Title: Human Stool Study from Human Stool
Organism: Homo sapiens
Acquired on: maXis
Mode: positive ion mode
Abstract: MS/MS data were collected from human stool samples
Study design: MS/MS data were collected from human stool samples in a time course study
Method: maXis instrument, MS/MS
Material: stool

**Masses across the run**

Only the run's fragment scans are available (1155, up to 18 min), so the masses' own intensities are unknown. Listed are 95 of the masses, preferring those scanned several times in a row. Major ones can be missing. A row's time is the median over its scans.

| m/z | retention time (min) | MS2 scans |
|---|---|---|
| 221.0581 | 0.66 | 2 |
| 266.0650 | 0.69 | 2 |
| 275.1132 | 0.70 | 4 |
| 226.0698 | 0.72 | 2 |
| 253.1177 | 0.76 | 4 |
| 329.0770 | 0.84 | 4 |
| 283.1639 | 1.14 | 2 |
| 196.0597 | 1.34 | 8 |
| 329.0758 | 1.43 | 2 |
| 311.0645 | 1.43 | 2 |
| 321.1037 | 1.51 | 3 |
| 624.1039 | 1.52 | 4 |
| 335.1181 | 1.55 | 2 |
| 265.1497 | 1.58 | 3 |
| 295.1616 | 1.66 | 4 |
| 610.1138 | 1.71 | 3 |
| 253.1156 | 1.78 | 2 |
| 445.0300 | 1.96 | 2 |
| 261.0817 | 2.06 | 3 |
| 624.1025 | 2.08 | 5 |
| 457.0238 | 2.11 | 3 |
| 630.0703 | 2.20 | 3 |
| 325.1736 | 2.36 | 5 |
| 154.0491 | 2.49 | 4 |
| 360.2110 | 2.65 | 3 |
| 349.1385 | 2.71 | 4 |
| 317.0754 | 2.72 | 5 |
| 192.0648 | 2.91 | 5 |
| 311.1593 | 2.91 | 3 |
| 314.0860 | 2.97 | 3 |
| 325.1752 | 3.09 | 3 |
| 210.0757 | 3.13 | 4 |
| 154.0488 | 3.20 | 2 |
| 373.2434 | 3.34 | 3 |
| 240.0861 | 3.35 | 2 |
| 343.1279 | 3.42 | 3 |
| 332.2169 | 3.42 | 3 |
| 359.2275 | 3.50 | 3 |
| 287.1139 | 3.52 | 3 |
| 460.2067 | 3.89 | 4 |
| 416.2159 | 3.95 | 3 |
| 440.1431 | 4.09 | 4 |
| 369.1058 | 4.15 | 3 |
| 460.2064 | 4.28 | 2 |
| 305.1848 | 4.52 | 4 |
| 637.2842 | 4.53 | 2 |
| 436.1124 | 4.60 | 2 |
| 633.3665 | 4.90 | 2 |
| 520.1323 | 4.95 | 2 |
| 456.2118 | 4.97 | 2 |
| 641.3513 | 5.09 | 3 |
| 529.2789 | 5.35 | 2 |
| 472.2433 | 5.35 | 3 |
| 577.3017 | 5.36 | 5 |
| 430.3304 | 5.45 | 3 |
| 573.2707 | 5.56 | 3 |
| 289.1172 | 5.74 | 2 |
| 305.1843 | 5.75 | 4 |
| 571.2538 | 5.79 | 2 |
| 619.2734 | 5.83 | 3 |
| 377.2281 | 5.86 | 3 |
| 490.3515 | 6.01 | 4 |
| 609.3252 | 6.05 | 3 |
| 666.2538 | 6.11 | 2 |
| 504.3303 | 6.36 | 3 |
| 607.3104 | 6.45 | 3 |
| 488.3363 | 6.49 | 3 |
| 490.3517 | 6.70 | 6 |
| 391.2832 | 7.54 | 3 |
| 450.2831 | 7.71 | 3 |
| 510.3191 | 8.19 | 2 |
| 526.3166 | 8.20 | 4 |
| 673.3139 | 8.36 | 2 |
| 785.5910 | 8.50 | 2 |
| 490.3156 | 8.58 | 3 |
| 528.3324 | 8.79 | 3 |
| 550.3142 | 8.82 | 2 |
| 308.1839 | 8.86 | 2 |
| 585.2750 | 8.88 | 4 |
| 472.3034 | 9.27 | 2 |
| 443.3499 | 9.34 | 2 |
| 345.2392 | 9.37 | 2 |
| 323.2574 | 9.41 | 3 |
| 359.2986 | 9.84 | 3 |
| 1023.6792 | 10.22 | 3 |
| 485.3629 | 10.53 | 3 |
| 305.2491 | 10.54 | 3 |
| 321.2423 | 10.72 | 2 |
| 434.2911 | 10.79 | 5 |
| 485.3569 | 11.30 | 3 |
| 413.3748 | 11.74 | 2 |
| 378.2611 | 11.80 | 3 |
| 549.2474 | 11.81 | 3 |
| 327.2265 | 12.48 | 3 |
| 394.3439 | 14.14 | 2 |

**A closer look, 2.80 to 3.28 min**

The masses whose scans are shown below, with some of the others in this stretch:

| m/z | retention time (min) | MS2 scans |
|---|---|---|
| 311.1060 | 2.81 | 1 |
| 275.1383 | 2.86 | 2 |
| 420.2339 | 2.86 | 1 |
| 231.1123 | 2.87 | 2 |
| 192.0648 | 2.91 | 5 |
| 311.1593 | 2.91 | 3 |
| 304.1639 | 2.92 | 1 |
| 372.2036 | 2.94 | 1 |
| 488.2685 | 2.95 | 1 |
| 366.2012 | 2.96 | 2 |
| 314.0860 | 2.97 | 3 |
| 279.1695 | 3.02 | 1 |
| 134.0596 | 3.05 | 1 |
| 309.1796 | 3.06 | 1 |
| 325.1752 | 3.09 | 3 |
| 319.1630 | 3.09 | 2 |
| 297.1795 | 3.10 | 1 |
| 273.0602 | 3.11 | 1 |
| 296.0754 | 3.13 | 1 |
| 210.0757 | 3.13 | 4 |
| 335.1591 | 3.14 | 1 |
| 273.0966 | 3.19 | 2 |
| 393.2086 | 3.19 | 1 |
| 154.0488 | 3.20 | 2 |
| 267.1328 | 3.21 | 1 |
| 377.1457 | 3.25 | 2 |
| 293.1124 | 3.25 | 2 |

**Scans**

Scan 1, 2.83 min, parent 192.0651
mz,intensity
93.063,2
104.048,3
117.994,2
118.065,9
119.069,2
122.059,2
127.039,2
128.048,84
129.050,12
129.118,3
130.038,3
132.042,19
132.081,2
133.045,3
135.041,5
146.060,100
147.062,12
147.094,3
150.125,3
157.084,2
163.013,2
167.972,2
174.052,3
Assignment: Likely (2-oxo-2,3-dihydro-1H-indol-3-yl)acetic acid, O=C(O)CC1C(O)=Nc2ccccc21 (C10H9NO3, [M+H]+). Confidence 0.82. Class: Indoles and derivatives. This scan alone may not settle the call.
Peak assignments: m/z 118.065 C8H8N+ (C2H2O3 lost); m/z 128.048 C9H6N+ (CH2O2 + H2O lost); m/z 132.042 C8H6NO+ (*C1C(O)=Nc2ccccc21); m/z 146.060 C9H8NO+ (CH2O2 lost)
Possible structures for C10H9NO3 [M+H]+ (probability): (2-oxo-2,3-dihydro-1H-indol-3-yl)acetic acid, O=C(O)CC1C(O)=Nc2ccccc21 82%; none of these 18%

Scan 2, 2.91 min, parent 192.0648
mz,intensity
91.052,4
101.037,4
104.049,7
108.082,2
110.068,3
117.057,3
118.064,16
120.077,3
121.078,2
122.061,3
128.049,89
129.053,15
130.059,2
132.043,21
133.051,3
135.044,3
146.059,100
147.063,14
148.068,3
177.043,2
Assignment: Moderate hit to (2-oxo-2,3-dihydro-1H-indol-3-yl)acetic acid, O=C(O)CC1C(O)=Nc2ccccc21; C10H9NO3 as [M+H]+. The formula is firmer than the structure. Could also be 2-oxo-1,2,3,4-tetrahydroquinoline-4-carboxylic acid (O=C1CC(C(=O)O)c2ccccc2N1). Class: Organoheterocyclic compounds / Indoles and derivatives.
Peak assignments: m/z 91.052 C7H7+; m/z 101.037 C8H5+ (C2H5NO3 lost); m/z 104.049 C7H6N+ (C3H4O3 lost); m/z 118.064 C8H8N+ (C2H2O3 lost); m/z 128.049 C9H6N+ (CH2O2 + H2O lost); m/z 132.043 C8H6NO+ (C2H4O2 lost); m/z 146.059 C9H8NO+ (CH2O2 lost)

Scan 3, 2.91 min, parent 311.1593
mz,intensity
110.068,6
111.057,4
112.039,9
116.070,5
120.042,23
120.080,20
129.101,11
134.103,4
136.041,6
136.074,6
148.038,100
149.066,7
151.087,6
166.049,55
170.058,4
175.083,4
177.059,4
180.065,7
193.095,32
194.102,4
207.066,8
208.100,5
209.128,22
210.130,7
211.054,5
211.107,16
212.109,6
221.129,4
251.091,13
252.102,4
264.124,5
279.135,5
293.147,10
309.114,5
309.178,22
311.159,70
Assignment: Tentative composition C15H23N2O5+. Confidence 0.64.
Peak assignments: m/z 112.039 C5H6NO2+; m/z 116.070 C5H10NO2+; m/z 120.080 C8H10N+; m/z 129.101 C6H13N2O+; m/z 136.074 C8H10NO+; m/z 148.038 C8H6NO2+; m/z 166.049 C8H8NO3+; m/z 180.065 C9H10NO3+; m/z 193.095 C10H13N2O2+; m/z 194.102 C7H16NO5+; m/z 207.066 C11H11O4+; m/z 209.128 C11H17N2O2+; m/z 211.107 C10H15N2O3+; m/z 221.129 C12H17N2O2+ (C3H6O3 lost); m/z 251.091 C13H15O5+ (C2H8N2 lost); m/z 264.124 C14H18NO4+ (CH5NO lost); m/z 293.147 C15H21N2O4+ (H2O lost); m/z 311.159 C15H23N2O5+ precursor

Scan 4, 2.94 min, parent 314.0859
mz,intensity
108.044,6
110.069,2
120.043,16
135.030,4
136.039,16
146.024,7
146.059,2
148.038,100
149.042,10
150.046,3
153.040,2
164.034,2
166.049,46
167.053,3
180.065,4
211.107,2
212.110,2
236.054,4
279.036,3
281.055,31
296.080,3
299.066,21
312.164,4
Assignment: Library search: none. Candidate ion formulas, none certain: C14H20NO3S2+ 0.40.

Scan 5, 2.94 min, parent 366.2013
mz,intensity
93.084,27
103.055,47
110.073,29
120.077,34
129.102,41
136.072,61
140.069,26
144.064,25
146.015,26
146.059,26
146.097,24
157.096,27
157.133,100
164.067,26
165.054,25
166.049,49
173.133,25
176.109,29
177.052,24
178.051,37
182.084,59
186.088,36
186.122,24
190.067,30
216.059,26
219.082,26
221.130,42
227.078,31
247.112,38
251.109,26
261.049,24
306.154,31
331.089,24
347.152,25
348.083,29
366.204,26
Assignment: C18H28N3O5+; most likely C18H27N3O5 as [M+H]+. No structure assigned. This scan alone may not settle the call. Confidence 0.71.
Peak assignments: m/z 103.055 C8H7+; m/z 129.102 C6H13N2O+; m/z 136.072 C3H10N3O3+; m/z 140.069 C7H10NO2+; m/z 144.064 C6H10NO3+; m/z 146.059 C9H8NO+; m/z 146.097 C10H12N+; m/z 157.096 C7H13N2O2+; m/z 157.133 C8H17N2O+; m/z 165.054 C9H9O3+; m/z 166.049 C8H8NO3+; m/z 173.133 C13H17+; m/z 186.122 C8H16N3O2+; m/z 216.059 C7H10N3O5+; m/z 221.130 C17H17+; m/z 366.204 C18H28N3O5+ precursor
Possible structures for C18H27N3O5 [M+H]+ (probability): Tyr-Ala-Leu, CC(C)CC(NC(=O)C(C)NC(=O)C(N)Cc1ccc(O)cc1)C(=O)O 12%; Ala-Tyr-Leu, CC(C)CC(NC(=O)C(Cc1ccc(O)cc1)NC(=O)C(C)N)C(=O)O 6%; Tyr-Ala-Ile, CCC(C)C(NC(=O)C(C)NC(=O)C(N)Cc1ccc(O)cc1)C(=O)O 5%; Ala-Tyr-Ile, CCC(C)C(NC(=O)C(Cc1ccc(O)cc1)NC(=O)C(C)N)C(=O)O 4%; Tyr-Leu-Ala, CC(C)CC(NC(=O)C(N)Cc1ccc(O)cc1)C(=O)NC(C)C(=O)O 3%; none of these 70%

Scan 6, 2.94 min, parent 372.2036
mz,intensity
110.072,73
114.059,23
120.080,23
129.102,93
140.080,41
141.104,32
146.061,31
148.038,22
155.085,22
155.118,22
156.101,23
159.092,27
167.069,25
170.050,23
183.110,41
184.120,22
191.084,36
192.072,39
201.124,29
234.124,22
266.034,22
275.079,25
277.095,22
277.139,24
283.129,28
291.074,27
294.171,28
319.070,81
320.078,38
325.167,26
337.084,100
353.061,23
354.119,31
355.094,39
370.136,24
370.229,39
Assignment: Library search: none. No confident formula. Small ions: 155.118 C8H15N2O+, 155.085 C12H11+.

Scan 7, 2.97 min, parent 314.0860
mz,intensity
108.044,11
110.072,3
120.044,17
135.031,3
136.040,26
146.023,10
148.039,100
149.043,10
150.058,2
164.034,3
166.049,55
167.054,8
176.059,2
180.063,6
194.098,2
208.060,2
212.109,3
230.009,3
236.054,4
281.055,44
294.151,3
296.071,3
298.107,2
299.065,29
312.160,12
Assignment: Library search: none. No confident formula.

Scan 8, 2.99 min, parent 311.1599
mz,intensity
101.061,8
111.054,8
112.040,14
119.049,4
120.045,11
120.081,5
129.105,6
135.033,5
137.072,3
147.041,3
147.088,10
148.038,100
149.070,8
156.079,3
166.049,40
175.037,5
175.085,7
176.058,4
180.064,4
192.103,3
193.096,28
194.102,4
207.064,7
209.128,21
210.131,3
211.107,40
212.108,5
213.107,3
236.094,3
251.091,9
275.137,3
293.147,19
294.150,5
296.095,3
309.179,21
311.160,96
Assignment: Tentative composition C15H23N2O5+. Confidence 0.64.
Peak assignments: m/z 101.061 C5H9O2+; m/z 111.054 C5H7N2O+; m/z 112.040 C5H6NO2+; m/z 120.045 C7H6NO+; m/z 120.081 C8H10N+; m/z 148.038 C8H6NO2+; m/z 149.070 C8H9N2O+; m/z 166.049 C8H8NO3+; m/z 175.085 C10H11N2O+; m/z 193.096 C10H13N2O2+; m/z 207.064 C11H11O4+; m/z 209.128 C11H17N2O2+; m/z 211.107 C10H15N2O3+; m/z 251.091 C13H15O5+ (C2H8N2 lost); m/z 293.147 C15H21N2O4+ (H2O lost); m/z 311.160 C15H23N2O5+ precursor

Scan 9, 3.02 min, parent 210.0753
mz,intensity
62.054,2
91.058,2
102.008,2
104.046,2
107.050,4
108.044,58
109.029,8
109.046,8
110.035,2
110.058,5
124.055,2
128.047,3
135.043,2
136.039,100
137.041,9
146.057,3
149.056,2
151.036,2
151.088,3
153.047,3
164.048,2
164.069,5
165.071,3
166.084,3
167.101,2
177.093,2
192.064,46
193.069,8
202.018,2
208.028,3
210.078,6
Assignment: Likely 2-hydroxy-5-(propanoylamino)benzoic acid, CCC(=O)Nc1ccc(O)c(C(=O)O)c1 (C10H11NO4, [M+H]+). Confidence 0.77. Class: Benzene and substituted derivatives.
Peak assignments: m/z 108.044 C6H6NO+; m/z 109.029 C6H5O2+; m/z 110.058 C6H8NO+; m/z 136.039 C7H6NO2+ (C3H6O2 lost); m/z 164.069 C9H10NO2+ (CH2O2 lost); m/z 192.064 C10H10NO3+ (H2O lost)
Possible structures for C10H11NO4 [M+H]+ (probability): 2-hydroxy-5-(propanoylamino)benzoic acid, CCC(=O)Nc1ccc(O)c(C(=O)O)c1 77%; none of these 23%

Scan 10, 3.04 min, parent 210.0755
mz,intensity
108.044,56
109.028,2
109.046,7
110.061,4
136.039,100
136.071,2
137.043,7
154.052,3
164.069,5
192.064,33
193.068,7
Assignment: Likely 2-hydroxy-5-(propanoylamino)benzoic acid, CCC(=O)Nc1ccc(O)c(C(=O)O)c1 (C10H11NO4, [M+H]+). Confidence 0.79. Class: Benzene and substituted derivatives.
Peak assignments: m/z 108.044 C6H6NO+; m/z 136.039 C7H6NO2+ (C3H6O2 lost); m/z 164.069 C9H10NO2+ (CH2O2 lost); m/z 192.064 C10H10NO3+ (H2O lost)
Possible structures for C10H11NO4 [M+H]+ (probability): 2-hydroxy-5-(propanoylamino)benzoic acid, CCC(=O)Nc1ccc(O)c(C(=O)O)c1 79%; none of these 21%

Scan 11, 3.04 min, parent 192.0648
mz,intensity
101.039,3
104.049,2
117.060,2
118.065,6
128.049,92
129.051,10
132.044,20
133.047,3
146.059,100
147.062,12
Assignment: Putatively (2-oxo-2,3-dihydro-1H-indol-3-yl)acetic acid (C10H9NO3, [M+H]+): O=C(O)CC1C(O)=Nc2ccccc21. Belongs to Organoheterocyclic compounds > Indoles and derivatives.
Peak assignments: m/z 101.039 C8H5+ (C2H5NO3 lost); m/z 104.049 C7H6N+ (C3H4O3 lost); m/z 118.065 C8H8N+ (C2H2O3 lost); m/z 128.049 C9H6N+ (CH2O2 + H2O lost); m/z 132.044 C8H6NO+ (*C1C(O)=Nc2ccccc21); m/z 146.059 C9H8NO+ (CH2O2 lost)

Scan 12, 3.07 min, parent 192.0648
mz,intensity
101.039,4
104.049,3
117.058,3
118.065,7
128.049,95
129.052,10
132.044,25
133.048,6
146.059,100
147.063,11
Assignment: Level 2: (2-oxo-2,3-dihydro-1H-indol-3-yl)acetic acid | C10H9NO3 | [M+H]+ | c1ccc2c(c1)C(CC(=O)O)C(O)=N2. Class: Indoles and derivatives.
Peak assignments: m/z 101.039 C8H5+ (C2H5NO3 lost); m/z 104.049 C7H6N+ (C3H4O3 lost); m/z 118.065 C8H8N+ (C2H2O3 lost); m/z 128.049 C9H6N+ (CH2O2 + H2O lost); m/z 132.044 C8H6NO+ (*C1C(O)=Nc2ccccc21); m/z 146.059 C9H8NO+ (CH2O2 lost)

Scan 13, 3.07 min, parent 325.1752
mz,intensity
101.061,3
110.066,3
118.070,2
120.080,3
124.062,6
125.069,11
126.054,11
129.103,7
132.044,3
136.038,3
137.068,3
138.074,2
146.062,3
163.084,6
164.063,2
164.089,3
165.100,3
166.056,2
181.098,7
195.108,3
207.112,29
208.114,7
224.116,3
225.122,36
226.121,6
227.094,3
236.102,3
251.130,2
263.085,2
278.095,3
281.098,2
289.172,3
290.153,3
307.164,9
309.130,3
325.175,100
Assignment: C16H25N2O5+; most likely C16H24N2O5 as [M+H]+. No structure assigned. This scan alone may not settle the call. Confidence 0.75.
Peak assignments: m/z 120.080 C8H10N+; m/z 125.069 C6H9N2O+; m/z 126.054 C6H8NO2+; m/z 129.103 C6H13N2O+; m/z 132.044 C8H6NO+; m/z 136.038 C7H6NO2+; m/z 163.084 C9H11N2O+; m/z 165.100 C9H13N2O+; m/z 207.112 C11H15N2O2+; m/z 225.122 C11H17N2O3+; m/z 226.121 C15H16NO+; m/z 307.164 C16H23N2O4+ (H2O lost); m/z 325.175 C16H25N2O5+ precursor
Possible structures for C16H24N2O5 [M+H]+ (probability): CC(C)(C)OC(=O)N1C(=O)CCC2(CNCC3(CC3)OC2)C1=O 11%; none of these 89%

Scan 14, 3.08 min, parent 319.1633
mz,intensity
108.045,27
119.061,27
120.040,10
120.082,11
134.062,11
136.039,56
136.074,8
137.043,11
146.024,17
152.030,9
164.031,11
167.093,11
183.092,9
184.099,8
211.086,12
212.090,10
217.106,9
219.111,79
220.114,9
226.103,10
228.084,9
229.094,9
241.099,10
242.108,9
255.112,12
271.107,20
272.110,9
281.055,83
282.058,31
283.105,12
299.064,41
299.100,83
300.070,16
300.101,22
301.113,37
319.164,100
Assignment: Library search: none. No confident formula.

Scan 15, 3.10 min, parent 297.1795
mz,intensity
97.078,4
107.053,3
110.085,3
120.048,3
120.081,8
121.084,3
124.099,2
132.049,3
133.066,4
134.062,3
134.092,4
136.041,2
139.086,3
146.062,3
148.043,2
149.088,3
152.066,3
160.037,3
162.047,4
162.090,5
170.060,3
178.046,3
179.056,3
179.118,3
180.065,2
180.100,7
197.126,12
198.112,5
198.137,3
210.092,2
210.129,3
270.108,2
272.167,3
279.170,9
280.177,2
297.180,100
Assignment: C15H25N2O4+; most likely C15H24N2O4 as [M+H]+. No structure assigned. This scan alone may not settle the call. Confidence 0.76.
Peak assignments: m/z 120.081 C8H10N+; m/z 139.086 C7H11N2O+; m/z 160.037 C9H6NO2+; m/z 162.090 C10H12NO+; m/z 179.118 C10H15N2O+; m/z 180.065 C9H10NO3+; m/z 180.100 C10H14NO2+; m/z 197.126 C10H17N2O2+; m/z 198.112 C10H16NO3+ (C5H9NO lost); m/z 279.170 C15H23N2O3+ (H2O lost); m/z 297.180 C15H25N2O4+ precursor

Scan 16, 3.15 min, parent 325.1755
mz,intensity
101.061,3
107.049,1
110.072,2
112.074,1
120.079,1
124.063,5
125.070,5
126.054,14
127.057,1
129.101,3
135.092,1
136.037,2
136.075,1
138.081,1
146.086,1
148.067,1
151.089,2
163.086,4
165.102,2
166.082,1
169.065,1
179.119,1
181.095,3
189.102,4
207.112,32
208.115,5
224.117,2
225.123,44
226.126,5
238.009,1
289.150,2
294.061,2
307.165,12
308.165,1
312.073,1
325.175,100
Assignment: C16H25N2O5+; most likely C16H24N2O5 as [M+H]+. No structure assigned. This scan alone may not settle the call. Confidence 0.72.
Peak assignments: m/z 125.070 C6H9N2O+; m/z 126.054 C6H8NO2+; m/z 129.101 C6H13N2O+; m/z 163.086 C9H11N2O+; m/z 165.102 C9H13N2O+; m/z 181.095 C9H13N2O2+; m/z 189.102 C11H13N2O+; m/z 207.112 C11H15N2O2+; m/z 225.123 C11H17N2O3+; m/z 307.165 C16H23N2O4+ (H2O lost); m/z 325.175 C16H25N2O5+ precursor

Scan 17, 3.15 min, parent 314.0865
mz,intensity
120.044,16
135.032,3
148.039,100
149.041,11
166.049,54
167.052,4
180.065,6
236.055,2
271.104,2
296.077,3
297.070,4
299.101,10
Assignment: C13H16NO8+; most likely C13H15NO8 as [M+H]+. No structure assigned. Confidence 0.98.
Peak assignments: m/z 120.044 C7H6NO+; m/z 148.039 C8H6NO2+; m/z 166.049 C8H8NO3+; m/z 180.065 C9H10NO3+

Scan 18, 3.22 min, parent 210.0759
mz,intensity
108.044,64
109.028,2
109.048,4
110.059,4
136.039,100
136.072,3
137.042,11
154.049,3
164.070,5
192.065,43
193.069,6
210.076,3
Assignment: Composition C10H12NO4+; not identified further. Confidence 1.00. Class: Benzene and substituted derivatives.
Peak assignments: m/z 108.044 C6H6NO+; m/z 136.039 C7H6NO2+ (C3H6O2 lost); m/z 164.070 C9H10NO2+ (CH2O2 lost); m/z 192.065 C10H10NO3+ (H2O lost); m/z 210.076 C10H12NO4+ precursor

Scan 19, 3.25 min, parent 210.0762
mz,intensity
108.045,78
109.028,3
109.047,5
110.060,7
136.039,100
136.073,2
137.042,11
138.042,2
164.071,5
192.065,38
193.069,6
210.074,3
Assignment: Composition C10H12NO4+; not identified further. Confidence 1.00. Class: Benzene and substituted derivatives.
Peak assignments: m/z 108.045 C6H6NO+; m/z 110.060 C6H8NO+; m/z 136.039 C7H6NO2+ (C3H6O2 lost); m/z 164.071 C9H10NO2+ (CH2O2 lost); m/z 192.065 C10H10NO3+ (H2O lost); m/z 210.074 C10H12NO4+ precursor

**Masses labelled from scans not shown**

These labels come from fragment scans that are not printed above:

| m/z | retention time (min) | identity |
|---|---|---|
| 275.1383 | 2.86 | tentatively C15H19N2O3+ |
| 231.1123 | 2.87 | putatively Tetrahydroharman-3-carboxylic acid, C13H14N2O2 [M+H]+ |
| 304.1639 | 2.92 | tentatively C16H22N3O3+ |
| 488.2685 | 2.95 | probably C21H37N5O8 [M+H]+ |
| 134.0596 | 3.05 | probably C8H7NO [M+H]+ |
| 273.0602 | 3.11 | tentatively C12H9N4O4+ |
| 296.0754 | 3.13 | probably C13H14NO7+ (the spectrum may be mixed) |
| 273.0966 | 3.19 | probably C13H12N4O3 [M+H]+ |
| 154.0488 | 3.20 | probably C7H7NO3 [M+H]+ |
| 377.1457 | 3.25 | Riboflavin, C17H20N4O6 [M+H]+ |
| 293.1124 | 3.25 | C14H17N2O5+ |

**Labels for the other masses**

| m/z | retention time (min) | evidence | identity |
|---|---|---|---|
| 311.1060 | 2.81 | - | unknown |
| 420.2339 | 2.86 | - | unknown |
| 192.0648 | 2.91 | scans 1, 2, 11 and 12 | likely (2-oxo-2,3-dihydro-1H-indol-3-yl)acetic acid, C10H9NO3 [M+H]+ |
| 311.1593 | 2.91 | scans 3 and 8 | tentatively C15H23N2O5+ |
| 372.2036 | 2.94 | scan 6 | unknown |
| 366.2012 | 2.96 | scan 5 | probably C18H27N3O5 [M+H]+ |
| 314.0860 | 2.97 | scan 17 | probably C13H15NO8 [M+H]+ |
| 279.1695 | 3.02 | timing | probably [M+H-H2O]+ of the molecule that gives 297.1795 (C15H24N2O4) |
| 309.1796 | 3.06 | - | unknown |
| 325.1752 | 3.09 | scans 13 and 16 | probably C16H24N2O5 [M+H]+ |
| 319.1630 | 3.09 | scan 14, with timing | probably [M+Na]+ of the molecule that gives 297.1795 (C15H24N2O4) |
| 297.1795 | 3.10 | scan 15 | probably C15H24N2O4 [M+H]+ |
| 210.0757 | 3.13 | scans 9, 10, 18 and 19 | likely 2-hydroxy-5-(propanoylamino)benzoic acid, C10H11NO4 [M+H]+ |
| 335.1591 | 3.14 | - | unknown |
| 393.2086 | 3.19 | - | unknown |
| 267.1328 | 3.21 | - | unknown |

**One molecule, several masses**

- At 3.10 min, 3 masses probably come from one molecule, C15H24N2O4: 297.1795 [M+H]+, 319.1630 [M+Na]+ and 279.1695 [M+H-H2O]+.